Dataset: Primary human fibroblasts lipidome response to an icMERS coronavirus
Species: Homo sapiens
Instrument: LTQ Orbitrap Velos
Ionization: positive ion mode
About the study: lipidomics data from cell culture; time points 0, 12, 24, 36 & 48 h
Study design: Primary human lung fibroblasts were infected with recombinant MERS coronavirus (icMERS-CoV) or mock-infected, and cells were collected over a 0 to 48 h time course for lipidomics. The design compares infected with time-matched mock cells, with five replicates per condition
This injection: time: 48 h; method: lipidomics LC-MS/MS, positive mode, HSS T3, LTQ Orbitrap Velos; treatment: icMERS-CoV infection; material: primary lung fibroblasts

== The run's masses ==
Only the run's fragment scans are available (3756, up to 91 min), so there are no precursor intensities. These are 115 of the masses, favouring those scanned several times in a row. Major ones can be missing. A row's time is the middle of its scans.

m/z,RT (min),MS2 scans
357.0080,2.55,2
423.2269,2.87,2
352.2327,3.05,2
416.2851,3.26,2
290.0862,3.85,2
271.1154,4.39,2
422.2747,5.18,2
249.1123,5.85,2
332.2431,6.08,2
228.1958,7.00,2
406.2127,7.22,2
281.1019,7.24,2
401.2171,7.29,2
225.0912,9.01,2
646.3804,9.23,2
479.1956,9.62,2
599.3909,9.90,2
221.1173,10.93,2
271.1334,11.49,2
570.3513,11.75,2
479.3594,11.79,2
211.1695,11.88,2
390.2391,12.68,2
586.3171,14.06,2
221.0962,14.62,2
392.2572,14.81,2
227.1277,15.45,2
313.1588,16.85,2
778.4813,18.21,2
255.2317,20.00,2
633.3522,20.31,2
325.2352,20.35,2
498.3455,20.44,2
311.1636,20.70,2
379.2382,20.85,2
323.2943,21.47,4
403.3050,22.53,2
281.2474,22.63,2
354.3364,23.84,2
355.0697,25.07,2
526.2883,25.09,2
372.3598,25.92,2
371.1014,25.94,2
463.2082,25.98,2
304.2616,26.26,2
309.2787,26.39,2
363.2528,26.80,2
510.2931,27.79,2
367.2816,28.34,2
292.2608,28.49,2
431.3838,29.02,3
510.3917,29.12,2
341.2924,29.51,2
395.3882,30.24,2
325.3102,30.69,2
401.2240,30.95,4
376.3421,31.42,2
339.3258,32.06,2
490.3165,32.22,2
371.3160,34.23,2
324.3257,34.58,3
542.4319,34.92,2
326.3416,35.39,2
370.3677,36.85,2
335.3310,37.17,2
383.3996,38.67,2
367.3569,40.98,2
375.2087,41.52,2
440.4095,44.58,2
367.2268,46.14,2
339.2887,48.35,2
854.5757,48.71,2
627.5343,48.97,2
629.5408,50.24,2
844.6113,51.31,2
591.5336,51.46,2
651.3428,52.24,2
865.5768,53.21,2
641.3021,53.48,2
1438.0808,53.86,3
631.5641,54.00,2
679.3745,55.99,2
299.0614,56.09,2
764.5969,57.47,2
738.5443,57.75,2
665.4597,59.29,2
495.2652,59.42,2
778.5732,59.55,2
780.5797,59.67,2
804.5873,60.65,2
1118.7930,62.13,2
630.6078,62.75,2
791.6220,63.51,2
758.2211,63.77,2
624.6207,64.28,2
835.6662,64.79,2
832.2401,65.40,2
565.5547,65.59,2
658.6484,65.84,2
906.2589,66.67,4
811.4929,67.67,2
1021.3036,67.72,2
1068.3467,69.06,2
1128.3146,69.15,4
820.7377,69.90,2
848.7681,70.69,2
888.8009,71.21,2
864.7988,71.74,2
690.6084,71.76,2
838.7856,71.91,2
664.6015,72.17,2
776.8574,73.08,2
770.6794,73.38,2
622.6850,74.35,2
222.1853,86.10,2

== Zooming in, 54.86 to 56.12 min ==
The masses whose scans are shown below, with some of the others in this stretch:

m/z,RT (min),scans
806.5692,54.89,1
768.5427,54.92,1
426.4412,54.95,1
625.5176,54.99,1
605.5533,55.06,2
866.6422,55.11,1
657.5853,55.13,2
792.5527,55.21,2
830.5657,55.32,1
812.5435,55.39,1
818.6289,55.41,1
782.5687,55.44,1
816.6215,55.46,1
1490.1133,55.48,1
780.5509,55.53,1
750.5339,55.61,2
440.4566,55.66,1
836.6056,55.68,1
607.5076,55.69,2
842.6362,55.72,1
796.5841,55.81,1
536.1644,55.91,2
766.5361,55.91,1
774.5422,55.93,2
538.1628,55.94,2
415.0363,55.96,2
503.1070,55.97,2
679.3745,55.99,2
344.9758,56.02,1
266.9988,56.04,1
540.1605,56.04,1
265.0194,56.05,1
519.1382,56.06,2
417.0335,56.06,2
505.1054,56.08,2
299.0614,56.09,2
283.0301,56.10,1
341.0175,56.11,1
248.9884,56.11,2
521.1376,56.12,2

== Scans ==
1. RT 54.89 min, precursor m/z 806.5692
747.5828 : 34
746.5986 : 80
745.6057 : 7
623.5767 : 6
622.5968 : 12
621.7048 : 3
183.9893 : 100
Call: Ion formula probably C46H81NO8P+. This scan alone may not settle the call.

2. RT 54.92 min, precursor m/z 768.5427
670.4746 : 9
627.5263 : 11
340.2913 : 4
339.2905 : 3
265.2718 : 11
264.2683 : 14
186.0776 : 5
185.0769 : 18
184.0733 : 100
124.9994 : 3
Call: Ion formula probably C43H77NO8P+. The selected precursor is its M+2 isotope peak. Confidence 0.54.

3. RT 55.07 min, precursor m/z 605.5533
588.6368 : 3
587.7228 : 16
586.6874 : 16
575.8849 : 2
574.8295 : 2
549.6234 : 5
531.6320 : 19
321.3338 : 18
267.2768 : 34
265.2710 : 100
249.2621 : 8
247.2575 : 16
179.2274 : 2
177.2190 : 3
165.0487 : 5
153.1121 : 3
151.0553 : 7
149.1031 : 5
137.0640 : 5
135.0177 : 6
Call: Composition C39H73O4+; not identified further. This scan alone may not settle the call.

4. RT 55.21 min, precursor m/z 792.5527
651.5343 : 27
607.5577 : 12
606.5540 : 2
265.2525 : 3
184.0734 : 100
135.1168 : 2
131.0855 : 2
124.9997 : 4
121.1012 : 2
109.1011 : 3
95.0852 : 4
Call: Ion formula probably C45H79NO8P+. Confidence 0.85. Likely class: Glycerophospholipids.
Peaks: 651.5343: C43H71O4+; 184.0734: C5H15NO4P+; 124.9997: C2H6O4P+

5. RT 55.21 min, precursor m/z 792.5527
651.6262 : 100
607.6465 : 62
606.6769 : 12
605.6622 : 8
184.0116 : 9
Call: Ion formula probably C45H79NO8P+. This scan alone may not settle the call. Much of the strong signal is not assigned to this ion.

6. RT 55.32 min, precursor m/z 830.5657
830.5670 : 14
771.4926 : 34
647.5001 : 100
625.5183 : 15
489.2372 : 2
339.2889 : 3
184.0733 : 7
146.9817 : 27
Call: C46H82NNaO8P+; most likely C46H82NO8P as [M+Na]+. No structure assigned. Confidence 0.78. Likely class: Glycerophospholipids.
Peaks: 830.5670: C46H82NNaO8P+ precursor; 771.4926: C43H73NaO8P+; 146.9817: C2H5NaO4P+

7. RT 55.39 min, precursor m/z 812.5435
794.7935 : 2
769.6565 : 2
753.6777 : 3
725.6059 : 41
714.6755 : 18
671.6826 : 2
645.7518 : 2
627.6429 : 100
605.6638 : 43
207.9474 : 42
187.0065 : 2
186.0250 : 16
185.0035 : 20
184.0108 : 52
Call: Ion formula probably C44H79NO10P+. Much of the strong signal is not assigned to this ion.

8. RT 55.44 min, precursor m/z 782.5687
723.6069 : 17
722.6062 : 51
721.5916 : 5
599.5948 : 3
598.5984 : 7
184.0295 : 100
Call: Ion formula probably C44H81NO8P+. This scan alone may not settle the call.

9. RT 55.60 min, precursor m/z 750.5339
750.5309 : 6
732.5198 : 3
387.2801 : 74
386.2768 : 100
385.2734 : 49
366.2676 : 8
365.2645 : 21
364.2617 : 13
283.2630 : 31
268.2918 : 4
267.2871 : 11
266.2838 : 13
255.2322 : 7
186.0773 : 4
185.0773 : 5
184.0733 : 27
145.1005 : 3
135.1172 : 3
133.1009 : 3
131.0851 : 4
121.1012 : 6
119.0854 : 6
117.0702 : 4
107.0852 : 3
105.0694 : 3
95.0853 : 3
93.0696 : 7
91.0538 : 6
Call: Fragments with one fitting formula: 121.1012 C9H13+, 119.0854 C9H11+, 93.0696 C7H9+, 91.0538 C7H7+.

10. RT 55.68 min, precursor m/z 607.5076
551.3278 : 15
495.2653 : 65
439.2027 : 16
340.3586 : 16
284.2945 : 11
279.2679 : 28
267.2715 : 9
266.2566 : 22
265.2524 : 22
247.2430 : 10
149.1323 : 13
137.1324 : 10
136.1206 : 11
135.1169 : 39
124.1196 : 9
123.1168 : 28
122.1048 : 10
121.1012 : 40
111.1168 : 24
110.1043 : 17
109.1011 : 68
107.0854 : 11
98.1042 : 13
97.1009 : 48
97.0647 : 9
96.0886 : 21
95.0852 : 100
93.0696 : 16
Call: Fragments with one fitting formula: 149.1323 C11H17+, 137.1324 C10H17+, 135.1169 C10H15+, 123.1168 C9H15+, 121.1012 C9H13+, 111.1168 C8H15+, 109.1011 C8H13+, 107.0854 C8H11+, 97.1009 C7H13+, 97.0647 C6H9O+, 95.0852 C7H11+, 93.0696 C7H9+.

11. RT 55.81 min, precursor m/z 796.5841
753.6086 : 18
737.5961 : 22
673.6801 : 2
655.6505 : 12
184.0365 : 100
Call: Ion formula probably C45H83NO8P+.
Peaks: 184.0365: C4H11NO5P+

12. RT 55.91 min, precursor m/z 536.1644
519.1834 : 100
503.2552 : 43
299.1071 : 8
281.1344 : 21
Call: Reads as siloxane background ion. This scan alone may not settle the call. Confidence 0.93.

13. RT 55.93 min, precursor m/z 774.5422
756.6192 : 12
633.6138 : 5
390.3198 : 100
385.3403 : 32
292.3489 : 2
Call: Composition C45H77NO7P+; not identified further. This scan alone may not settle the call.

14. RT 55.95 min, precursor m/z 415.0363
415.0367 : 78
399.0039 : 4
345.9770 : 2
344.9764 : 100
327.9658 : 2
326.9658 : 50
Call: Reads as inorganic or metal-containing ion. Confidence 0.80.

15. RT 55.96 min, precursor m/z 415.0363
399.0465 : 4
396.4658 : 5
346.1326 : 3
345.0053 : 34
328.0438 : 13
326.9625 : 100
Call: Reads as inorganic or metal-containing ion. This scan alone may not settle the call. Confidence 0.78.

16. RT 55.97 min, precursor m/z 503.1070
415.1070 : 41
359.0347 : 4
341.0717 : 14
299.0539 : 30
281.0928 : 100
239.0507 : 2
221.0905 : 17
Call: Reads as siloxane background ion. This scan alone may not settle the call. Confidence 0.93.

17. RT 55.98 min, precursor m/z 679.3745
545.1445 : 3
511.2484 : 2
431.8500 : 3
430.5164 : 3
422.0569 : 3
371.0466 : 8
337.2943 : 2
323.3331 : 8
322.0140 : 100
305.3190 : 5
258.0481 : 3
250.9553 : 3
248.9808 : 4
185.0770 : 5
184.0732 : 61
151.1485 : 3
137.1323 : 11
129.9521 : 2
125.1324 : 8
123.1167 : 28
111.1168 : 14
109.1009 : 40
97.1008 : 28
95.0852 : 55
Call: Fragments with one fitting formula: 137.1323 C10H17+, 125.1324 C9H17+, 123.1167 C9H15+, 111.1168 C8H15+, 109.1009 C8H13+, 97.1008 C7H13+, 95.0852 C7H11+.

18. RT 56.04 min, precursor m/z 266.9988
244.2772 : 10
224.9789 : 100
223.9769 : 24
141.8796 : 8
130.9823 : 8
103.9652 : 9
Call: Reads as inorganic or metal-containing ion. Confidence 0.65.

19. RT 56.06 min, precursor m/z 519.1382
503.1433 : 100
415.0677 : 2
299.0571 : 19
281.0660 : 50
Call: Reads as siloxane background ion. This scan alone may not settle the call. Confidence 0.93.

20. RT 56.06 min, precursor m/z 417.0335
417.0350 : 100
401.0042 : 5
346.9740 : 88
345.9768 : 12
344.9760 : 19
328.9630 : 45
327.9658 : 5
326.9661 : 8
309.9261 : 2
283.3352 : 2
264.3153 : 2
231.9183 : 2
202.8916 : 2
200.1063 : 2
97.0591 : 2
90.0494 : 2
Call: Reads as inorganic or metal-containing ion. Confidence 0.80.

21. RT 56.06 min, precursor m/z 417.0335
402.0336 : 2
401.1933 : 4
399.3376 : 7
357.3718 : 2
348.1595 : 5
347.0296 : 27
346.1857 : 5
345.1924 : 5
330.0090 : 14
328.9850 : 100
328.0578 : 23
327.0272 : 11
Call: Reads as inorganic or metal-containing ion. This scan alone may not settle the call. Confidence 0.78.

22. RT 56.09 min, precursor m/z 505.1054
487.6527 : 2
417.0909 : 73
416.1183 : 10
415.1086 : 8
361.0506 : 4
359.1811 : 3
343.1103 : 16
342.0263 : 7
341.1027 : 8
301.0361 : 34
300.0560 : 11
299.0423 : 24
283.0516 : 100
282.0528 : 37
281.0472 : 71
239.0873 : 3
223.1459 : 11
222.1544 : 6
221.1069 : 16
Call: Reads as siloxane background ion. This scan alone may not settle the call. Confidence 0.93.

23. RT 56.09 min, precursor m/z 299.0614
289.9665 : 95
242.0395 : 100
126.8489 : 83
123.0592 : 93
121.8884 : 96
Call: Ion formula probably C12H16N2O3PS+.

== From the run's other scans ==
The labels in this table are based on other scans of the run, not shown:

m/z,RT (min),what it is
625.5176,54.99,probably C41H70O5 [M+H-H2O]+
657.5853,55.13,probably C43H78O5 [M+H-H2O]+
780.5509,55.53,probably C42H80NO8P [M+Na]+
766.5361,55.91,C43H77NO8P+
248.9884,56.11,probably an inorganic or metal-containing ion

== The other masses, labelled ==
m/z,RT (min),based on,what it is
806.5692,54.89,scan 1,tentatively C46H81NO8P+
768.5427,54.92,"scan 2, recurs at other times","perhaps an isotope peak of C43H77NO8P+ (perhaps background, or a peak's tail)"
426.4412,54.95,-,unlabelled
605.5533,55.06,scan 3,probably C39H73O4+
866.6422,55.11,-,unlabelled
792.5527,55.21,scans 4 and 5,tentatively C45H79NO8P+
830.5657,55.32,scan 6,probably C46H82NO8P [M+Na]+
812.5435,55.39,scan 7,tentatively C44H79NO10P+ (the spectrum may be mixed)
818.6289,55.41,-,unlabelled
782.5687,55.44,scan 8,tentatively C44H81NO8P+
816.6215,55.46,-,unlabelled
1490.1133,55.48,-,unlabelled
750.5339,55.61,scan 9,unlabelled
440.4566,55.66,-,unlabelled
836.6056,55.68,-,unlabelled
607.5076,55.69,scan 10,unlabelled
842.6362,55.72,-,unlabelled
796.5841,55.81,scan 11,tentatively C45H83NO8P+
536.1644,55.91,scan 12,probably a siloxane background ion
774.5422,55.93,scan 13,probably C45H77NO7P+
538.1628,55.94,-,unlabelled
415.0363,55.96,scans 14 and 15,probably an inorganic or metal-containing ion
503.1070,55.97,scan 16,probably a siloxane background ion
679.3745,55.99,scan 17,unlabelled
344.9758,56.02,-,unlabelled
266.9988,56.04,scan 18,probably an inorganic or metal-containing ion
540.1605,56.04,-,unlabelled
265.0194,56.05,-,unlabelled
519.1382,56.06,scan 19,probably a siloxane background ion
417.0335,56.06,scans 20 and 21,probably an inorganic or metal-containing ion
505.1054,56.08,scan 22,probably a siloxane background ion
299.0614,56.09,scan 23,tentatively C12H16N2O3PS+
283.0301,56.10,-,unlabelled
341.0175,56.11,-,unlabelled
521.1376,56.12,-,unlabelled